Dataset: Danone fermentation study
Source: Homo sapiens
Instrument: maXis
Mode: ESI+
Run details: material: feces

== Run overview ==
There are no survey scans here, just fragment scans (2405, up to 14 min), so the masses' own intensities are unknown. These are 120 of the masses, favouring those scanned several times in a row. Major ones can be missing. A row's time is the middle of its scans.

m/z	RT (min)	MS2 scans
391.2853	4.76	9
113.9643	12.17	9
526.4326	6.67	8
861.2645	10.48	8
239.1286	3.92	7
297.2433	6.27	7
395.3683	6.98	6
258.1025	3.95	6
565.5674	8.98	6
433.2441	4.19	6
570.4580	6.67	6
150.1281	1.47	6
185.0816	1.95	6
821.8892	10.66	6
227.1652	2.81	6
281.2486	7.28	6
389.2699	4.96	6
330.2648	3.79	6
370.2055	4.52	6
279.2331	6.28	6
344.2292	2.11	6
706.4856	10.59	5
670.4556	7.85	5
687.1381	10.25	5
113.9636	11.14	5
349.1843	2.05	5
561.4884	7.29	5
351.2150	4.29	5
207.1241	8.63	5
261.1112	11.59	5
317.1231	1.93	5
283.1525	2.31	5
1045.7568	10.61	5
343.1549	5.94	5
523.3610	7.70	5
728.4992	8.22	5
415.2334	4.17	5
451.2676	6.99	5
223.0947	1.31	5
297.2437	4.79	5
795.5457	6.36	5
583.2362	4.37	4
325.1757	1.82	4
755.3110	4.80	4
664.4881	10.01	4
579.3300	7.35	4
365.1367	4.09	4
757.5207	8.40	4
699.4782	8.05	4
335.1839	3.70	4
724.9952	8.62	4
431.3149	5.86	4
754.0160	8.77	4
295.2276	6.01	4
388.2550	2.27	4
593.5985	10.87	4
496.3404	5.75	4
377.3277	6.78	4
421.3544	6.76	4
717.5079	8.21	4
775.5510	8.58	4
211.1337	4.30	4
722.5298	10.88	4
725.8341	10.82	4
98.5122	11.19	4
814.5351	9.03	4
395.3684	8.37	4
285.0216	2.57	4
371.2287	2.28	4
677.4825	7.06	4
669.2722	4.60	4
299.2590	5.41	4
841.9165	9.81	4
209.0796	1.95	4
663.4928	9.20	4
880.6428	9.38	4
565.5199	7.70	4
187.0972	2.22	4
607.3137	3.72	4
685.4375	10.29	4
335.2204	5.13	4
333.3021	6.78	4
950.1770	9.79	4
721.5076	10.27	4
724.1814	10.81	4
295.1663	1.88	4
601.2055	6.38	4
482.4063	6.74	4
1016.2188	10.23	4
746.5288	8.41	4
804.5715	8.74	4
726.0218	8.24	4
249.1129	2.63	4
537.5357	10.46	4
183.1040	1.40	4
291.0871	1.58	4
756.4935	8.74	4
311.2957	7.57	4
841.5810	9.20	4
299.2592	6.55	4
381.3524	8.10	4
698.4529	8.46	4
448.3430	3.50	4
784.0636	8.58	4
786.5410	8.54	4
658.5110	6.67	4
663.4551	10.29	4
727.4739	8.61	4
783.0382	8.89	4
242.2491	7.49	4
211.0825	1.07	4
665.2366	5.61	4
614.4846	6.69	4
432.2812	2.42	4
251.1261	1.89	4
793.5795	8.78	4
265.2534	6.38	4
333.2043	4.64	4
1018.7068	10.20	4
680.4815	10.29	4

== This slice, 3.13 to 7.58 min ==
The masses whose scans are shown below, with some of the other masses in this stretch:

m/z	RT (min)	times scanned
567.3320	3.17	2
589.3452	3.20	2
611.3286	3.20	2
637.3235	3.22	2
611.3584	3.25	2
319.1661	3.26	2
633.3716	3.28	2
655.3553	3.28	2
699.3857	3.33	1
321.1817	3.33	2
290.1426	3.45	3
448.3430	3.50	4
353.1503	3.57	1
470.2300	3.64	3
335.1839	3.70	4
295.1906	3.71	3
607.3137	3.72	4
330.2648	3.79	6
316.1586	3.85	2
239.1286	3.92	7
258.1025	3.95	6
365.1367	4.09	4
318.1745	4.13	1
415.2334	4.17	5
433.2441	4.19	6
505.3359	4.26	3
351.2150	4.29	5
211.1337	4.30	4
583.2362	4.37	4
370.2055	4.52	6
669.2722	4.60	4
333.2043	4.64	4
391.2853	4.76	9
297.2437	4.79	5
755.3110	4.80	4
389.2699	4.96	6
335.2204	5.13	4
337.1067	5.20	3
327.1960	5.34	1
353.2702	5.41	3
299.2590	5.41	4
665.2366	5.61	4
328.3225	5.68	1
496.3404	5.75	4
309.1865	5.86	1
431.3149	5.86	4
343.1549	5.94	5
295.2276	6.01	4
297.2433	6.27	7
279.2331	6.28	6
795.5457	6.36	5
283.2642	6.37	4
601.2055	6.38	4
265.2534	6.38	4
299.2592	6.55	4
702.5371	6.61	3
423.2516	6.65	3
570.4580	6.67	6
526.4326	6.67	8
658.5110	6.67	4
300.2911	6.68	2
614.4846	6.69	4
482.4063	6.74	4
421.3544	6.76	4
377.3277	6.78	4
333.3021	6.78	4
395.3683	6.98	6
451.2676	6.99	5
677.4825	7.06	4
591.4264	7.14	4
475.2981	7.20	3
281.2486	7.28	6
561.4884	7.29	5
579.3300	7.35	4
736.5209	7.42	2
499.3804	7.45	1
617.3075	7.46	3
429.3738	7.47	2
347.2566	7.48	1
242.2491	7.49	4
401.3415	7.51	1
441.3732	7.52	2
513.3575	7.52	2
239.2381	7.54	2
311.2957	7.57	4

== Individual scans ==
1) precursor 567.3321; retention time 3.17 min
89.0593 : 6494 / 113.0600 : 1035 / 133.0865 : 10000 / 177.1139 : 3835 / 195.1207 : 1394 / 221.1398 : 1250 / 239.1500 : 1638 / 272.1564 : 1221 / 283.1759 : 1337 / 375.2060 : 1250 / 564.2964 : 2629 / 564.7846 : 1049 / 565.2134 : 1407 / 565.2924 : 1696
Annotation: Fragments with one fitting formula: 89.0593 C4H9O2+. Commonly read as 89.0593 (polyethylene glycol unit), though other structures fit.

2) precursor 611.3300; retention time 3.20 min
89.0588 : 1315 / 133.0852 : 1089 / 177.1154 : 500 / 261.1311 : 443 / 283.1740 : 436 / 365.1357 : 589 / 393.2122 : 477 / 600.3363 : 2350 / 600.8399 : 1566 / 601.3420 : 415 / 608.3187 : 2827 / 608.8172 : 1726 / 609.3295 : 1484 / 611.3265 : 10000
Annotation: Ion formula probably C26H52NaO14+. Another ion of the same compound would help confirm this.

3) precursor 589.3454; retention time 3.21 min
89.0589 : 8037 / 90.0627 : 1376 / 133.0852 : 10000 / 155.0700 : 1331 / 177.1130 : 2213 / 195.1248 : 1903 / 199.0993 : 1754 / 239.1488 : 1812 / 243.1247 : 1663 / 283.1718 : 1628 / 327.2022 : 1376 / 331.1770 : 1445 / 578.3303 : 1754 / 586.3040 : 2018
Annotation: Ion formula probably C26H53O14+. A better scan would help confirm this.

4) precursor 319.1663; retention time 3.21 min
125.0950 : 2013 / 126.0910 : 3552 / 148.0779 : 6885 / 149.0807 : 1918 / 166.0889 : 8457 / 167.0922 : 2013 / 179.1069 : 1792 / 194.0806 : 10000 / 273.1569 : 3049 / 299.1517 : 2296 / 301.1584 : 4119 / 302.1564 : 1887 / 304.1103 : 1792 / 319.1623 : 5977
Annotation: Unassigned.

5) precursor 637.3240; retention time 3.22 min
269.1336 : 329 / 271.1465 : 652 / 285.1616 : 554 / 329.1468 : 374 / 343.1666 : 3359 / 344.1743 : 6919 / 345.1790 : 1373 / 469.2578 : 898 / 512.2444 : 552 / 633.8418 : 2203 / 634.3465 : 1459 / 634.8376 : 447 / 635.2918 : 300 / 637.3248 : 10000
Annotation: Ion formula probably C34H45N4O8+. Another ion of the same compound would help confirm this. (p = 0.66).
Assigned peaks:
- 271.1465 = C16H19N2O2+
- 285.1616 = C17H21N2O2+
- 329.1468 = C13H21N4O6+
- 343.1666 = C19H23N2O4+
- 344.1743 = C19H24N2O4+•
- 512.2444 = C32H34NO5+
- 637.3248 = precursor

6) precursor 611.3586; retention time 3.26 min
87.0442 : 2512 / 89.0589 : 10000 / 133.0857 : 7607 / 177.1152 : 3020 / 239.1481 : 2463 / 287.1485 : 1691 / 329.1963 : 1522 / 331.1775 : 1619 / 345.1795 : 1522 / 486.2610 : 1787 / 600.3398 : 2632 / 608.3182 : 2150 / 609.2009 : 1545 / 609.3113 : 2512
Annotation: Ion formula probably C34H52NaO8+. A better scan would help confirm this.

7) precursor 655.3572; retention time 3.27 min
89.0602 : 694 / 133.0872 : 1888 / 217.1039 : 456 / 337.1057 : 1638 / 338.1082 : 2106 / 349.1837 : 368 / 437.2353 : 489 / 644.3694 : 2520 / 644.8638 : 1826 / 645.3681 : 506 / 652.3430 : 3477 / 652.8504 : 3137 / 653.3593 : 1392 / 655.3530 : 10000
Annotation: Fragments with one fitting formula: 133.0872 C6H13O3+, 89.0602 C4H9O2+. Commonly read as 133.0872 (polyethylene glycol unit), 89.0602 (polyethylene glycol unit), though other structures fit.

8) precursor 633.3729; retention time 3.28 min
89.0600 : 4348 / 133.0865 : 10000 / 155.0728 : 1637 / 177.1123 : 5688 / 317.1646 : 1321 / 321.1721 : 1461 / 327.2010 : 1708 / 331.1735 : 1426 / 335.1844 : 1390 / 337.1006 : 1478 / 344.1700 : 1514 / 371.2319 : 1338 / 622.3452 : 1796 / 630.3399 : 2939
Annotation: Tentatively COC(=O)CCOCCOCCOCCOCCOCCOCCOCCOCCOCCOCCOCCOCCO (C28H56O15, [M+H]+). A better scan would help confirm this. (p = 0.61).
Chance of each structure for C28H56O15 [M+H]+:
- COC(=O)CCOCCOCCOCCOCCOCCOCCOCCOCCOCCOCCOCCOCCO 61%
- not listed 39%
Assigned peaks:
- 89.0600 = C4H9O2+
- 133.0865 = C6H13O3+
- 177.1123 = C8H17O4+
- 321.1721 = C18H25O5+
- 327.2010 = C14H31O8+
- 335.1844 = C19H27O5+

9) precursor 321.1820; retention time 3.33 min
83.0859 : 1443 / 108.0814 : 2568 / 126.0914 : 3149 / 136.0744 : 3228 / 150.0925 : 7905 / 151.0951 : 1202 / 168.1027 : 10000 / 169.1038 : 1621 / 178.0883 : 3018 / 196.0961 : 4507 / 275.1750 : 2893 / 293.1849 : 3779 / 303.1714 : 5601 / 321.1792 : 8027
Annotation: Precursor loses H2O to 303.1714. Ranked ion formulas (unconfirmed): C17H25N2O4+, score 0.80. Top candidate: [M+H]+ of C17H24N2O4. Under C17H25N2O4+: assigned ions: 303.1714 C17H23N2O3+, 275.1750 C16H23N2O2+, 168.1027 C9H14NO2+, 150.0925 C9H12NO+, 126.0914 C7H12NO+, 108.0814 C7H10N+, 83.0859 C6H11+.

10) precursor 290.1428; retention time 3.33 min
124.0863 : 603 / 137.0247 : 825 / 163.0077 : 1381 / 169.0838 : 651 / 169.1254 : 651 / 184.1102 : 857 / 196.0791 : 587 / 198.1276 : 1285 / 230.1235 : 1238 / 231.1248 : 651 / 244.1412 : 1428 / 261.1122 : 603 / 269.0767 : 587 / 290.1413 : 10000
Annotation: Ion formula probably C13H24NO4S+. A better scan would help confirm this.

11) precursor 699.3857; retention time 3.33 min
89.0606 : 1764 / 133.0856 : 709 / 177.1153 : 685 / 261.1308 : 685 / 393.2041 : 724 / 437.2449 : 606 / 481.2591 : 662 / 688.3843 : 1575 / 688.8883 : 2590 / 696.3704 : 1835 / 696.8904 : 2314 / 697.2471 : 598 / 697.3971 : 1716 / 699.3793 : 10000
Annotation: Fragments with one fitting formula: 89.0606 C4H9O2+. Commonly read as 89.0606 (polyethylene glycol unit), though other structures fit.

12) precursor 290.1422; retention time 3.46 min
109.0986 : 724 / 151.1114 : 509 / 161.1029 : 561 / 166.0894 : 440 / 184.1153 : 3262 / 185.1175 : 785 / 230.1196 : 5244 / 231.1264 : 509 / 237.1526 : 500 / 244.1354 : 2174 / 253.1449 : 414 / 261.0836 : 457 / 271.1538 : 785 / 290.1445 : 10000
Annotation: Ion formula probably C13H24NO4S+. A better scan would help confirm this.

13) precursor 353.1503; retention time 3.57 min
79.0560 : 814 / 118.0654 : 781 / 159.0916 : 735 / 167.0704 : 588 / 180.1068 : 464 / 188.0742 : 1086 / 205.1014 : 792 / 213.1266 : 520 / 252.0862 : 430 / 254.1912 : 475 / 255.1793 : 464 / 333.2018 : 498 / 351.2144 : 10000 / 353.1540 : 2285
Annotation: Ion formula probably C20H21N2O4+. A better scan would help confirm this. Much of the strong signal is not assigned to this ion.

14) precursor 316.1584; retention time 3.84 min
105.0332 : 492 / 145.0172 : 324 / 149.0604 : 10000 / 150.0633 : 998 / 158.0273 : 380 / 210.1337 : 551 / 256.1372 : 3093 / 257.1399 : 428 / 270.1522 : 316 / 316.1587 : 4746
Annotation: Precursor loses C2H4O2 to 256.1372. Ranked ion formulas (unconfirmed): C15H26NO4S+, score 0.82. Top candidate: [M+H]+ of C15H25NO4S. Under C15H26NO4S+: assigned ions: 256.1372 C13H22NO2S+, 149.0604 C9H9O2+, 105.0332 C7H5O+.

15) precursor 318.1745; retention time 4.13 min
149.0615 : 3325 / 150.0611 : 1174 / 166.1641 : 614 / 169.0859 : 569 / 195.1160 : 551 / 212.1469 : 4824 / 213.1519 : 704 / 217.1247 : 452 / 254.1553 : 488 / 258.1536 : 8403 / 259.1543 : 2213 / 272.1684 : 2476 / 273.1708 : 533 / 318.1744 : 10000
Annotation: Ion formula probably C15H28NO4S+. (p = 0.53).
Assigned peaks:
- 169.0859 = C9H13O3+
- 212.1469 = C12H22NS+
- 258.1536 = C13H24NO2S+ (C2H4O2 lost)
- 272.1684 = C14H26NO2S+ (CH2O2 lost)
- 318.1744 = precursor

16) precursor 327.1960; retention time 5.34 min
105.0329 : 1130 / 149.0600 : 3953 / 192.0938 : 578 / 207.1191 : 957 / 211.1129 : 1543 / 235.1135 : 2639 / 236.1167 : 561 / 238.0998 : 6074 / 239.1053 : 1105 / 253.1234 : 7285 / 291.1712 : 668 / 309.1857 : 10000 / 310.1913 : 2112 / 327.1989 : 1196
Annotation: C21H27O3+; most likely C21H26O3 as [M+H]+. No structure assigned. (p = 0.81).
Assigned peaks:
- 105.0329 = C7H5O+
- 149.0600 = C9H9O2+
- 211.1129 = C15H15O+
- 238.0998 = C16H14O2+•
- 253.1234 = C17H17O2+ (C4H10O lost)
- 309.1857 = C21H25O2+ (H2O lost)
- 327.1989 = precursor

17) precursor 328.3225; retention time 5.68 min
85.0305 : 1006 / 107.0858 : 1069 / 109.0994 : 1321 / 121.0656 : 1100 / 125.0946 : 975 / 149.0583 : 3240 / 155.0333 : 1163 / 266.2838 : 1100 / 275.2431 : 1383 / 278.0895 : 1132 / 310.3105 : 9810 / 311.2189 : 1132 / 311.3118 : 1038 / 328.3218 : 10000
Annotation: The ion is C20H42NO2+.

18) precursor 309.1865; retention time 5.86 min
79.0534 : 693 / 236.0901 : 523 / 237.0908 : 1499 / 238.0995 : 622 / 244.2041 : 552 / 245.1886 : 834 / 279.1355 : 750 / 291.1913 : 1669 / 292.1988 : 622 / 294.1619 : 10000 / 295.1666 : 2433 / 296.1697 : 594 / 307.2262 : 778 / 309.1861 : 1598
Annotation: Ranked ion formulas (unconfirmed): C21H25O2+, score 0.11.

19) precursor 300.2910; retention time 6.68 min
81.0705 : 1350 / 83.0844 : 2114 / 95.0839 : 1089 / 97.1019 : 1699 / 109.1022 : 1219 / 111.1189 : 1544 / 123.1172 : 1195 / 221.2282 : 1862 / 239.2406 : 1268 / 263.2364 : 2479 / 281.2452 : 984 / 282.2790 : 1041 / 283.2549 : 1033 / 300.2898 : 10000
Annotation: Ion formula probably C18H38NO2+.

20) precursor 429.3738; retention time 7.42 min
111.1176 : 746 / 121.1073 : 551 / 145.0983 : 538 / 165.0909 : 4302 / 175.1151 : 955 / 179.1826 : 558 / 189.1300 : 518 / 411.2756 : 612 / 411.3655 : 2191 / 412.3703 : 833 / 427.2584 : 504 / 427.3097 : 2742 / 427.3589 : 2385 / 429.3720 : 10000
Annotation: The ion is C29H49O2+.

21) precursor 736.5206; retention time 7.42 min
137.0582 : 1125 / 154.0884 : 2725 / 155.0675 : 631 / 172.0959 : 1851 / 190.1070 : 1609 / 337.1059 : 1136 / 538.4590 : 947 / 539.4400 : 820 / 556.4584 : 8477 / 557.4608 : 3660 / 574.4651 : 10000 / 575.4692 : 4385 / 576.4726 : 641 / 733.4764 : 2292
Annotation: Ion formula probably C36H75NNaO12+. Another ion of the same compound would help confirm this.

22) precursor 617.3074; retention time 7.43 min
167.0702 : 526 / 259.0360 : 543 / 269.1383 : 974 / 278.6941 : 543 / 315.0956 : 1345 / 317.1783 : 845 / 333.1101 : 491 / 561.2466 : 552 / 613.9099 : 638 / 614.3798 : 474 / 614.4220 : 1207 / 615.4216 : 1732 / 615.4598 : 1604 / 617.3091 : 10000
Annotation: Precursor loses C4H8 to 561.2466.

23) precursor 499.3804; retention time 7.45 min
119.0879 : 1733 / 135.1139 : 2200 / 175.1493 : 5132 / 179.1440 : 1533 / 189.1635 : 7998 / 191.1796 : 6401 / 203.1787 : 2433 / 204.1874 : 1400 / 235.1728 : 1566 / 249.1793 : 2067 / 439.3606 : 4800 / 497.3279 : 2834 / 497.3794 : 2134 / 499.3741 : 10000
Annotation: Precursor loses C2H4O2 to 439.3606. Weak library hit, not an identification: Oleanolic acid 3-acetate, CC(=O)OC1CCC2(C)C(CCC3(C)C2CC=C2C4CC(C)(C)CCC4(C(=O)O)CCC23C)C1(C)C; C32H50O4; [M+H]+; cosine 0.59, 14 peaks.

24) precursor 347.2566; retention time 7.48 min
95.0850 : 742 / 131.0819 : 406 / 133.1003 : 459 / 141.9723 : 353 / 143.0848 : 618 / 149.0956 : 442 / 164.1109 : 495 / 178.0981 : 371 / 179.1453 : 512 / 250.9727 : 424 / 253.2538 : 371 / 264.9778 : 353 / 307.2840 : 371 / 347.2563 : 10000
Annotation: The ion is C20H36NaO3+. Another ion of the same compound would help confirm this.

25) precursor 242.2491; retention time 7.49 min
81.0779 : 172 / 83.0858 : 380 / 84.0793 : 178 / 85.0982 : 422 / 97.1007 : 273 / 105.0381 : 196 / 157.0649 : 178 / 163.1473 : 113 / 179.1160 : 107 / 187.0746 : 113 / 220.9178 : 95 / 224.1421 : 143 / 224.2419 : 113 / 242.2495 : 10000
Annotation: The ion is C15H32NO+. A better scan would help confirm this.

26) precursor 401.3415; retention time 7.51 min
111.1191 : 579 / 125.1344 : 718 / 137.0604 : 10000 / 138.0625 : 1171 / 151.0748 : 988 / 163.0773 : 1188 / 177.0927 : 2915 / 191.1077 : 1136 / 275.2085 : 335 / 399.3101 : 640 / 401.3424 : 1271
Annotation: Ion formula probably C27H45O2+. A better scan would help confirm this. (p = 0.76).
Assigned peaks:
- 137.0604 = C8H9O2+
- 191.1077 = C12H15O2+
- 401.3424 = precursor

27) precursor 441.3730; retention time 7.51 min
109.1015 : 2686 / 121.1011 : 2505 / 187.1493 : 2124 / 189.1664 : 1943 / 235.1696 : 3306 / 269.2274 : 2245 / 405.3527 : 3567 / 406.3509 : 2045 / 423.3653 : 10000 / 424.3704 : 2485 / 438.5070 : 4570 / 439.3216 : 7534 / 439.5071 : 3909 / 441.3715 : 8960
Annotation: The ion is C30H49O2+.

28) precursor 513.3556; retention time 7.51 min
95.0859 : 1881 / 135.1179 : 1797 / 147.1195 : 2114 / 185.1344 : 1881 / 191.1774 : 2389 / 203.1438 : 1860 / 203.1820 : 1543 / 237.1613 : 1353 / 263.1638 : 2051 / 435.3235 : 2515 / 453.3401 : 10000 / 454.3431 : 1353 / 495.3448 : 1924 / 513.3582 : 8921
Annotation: Ion formula probably C32H49O5+. A better scan would help confirm this.

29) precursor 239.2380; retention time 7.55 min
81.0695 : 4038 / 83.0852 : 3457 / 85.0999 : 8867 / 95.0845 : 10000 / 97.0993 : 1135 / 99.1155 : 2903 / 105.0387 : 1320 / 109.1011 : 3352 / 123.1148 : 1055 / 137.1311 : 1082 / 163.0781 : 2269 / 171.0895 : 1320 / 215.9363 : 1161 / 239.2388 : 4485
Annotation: The ion is C16H31O+. A better scan would help confirm this.

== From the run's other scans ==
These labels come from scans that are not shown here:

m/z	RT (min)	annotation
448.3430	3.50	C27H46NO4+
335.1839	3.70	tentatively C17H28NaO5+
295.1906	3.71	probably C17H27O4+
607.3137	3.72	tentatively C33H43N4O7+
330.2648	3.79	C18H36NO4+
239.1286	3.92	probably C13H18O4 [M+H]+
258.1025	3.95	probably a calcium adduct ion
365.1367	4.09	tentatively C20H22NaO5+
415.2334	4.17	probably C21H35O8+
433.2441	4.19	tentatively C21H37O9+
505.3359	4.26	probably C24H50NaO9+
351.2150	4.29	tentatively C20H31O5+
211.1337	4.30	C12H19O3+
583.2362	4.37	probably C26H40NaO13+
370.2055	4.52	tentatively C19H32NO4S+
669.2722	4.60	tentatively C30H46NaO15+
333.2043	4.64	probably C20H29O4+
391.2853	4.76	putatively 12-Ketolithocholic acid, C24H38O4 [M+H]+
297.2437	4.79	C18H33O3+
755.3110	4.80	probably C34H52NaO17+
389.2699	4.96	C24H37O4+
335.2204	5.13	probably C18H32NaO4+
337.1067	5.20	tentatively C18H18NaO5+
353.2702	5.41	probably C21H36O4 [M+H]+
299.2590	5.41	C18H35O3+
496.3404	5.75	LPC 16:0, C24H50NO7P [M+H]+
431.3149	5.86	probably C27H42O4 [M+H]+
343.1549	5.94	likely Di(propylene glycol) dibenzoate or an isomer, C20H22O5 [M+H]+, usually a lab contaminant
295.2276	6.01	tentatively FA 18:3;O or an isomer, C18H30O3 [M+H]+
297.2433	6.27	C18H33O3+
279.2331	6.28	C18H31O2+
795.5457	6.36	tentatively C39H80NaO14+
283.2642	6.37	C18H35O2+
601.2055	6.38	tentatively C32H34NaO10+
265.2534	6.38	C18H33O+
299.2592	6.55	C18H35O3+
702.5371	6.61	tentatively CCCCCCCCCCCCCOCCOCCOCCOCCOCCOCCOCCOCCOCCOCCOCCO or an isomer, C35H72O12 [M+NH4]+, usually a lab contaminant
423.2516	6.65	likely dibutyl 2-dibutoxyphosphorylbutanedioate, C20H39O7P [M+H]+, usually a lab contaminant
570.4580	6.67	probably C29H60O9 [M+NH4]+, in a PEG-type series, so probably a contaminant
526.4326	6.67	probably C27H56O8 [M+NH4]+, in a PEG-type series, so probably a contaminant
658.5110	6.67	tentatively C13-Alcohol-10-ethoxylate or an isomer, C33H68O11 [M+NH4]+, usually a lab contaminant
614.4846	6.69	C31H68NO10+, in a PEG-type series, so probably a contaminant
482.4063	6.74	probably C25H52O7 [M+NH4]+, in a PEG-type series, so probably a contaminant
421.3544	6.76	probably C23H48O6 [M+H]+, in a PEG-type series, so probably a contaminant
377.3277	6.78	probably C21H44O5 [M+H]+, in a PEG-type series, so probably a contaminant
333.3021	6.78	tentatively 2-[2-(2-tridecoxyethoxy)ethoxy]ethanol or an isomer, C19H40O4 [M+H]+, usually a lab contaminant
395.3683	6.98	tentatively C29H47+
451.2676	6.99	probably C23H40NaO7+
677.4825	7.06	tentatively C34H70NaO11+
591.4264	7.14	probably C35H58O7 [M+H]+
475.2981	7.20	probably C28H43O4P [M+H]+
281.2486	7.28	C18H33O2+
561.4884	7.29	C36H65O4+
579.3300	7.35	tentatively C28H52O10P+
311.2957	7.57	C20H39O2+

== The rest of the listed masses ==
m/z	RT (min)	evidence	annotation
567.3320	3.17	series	probably an ethoxylated polymer, one of a series with steps of C2H4O
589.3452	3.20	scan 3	tentatively C26H53O14+, in a PEG-type series, so probably a contaminant
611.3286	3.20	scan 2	tentatively C26H52NaO14+, in a PEG-type series, so probably a contaminant
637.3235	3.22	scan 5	tentatively C34H45N4O8+
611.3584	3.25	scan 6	tentatively C34H52NaO8+, in a PEG-type series, so probably a contaminant
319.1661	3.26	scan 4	unknown
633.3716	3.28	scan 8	tentatively COC(=O)CCOCCOCCOCCOCCOCCOCCOCCOCCOCCOCCOCCOCCO, C28H56O15 [M+H]+, usually a lab contaminant
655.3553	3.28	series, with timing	probably [M+Na]+ of the molecule that gives 633.3716 (C28H56O15), usually a lab contaminant
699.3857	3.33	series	probably an ethoxylated polymer, one of a series with steps of C2H4O
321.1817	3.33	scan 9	unknown
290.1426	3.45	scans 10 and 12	tentatively C13H24NO4S+
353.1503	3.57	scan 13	tentatively C20H21N2O4+ (the spectrum may be mixed)
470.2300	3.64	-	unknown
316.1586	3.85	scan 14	unknown
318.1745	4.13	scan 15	tentatively C15H28NO4S+
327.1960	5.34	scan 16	probably C21H26O3 [M+H]+
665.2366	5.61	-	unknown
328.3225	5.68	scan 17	probably C20H42NO2+
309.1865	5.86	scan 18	unknown
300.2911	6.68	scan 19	tentatively C18H38NO2+
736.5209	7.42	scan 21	tentatively C36H75NNaO12+
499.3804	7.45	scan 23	unknown
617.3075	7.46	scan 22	unknown
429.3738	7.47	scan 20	probably C29H49O2+
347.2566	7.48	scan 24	probably C20H36NaO3+
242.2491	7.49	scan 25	probably C15H32NO+
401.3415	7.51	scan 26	tentatively C27H45O2+
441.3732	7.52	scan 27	probably C30H49O2+
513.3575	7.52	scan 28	tentatively C32H49O5+
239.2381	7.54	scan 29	probably C16H31O+

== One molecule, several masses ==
- At 3.28 min, 2 masses probably come from one molecule, tentatively COC(=O)CCOCCOCCOCCOCCOCCOCCOCCOCCOCCOCCOCCOCCO (C28H56O15), usually a lab contaminant: 633.3716 [M+H]+ and 655.3553 [M+Na]+.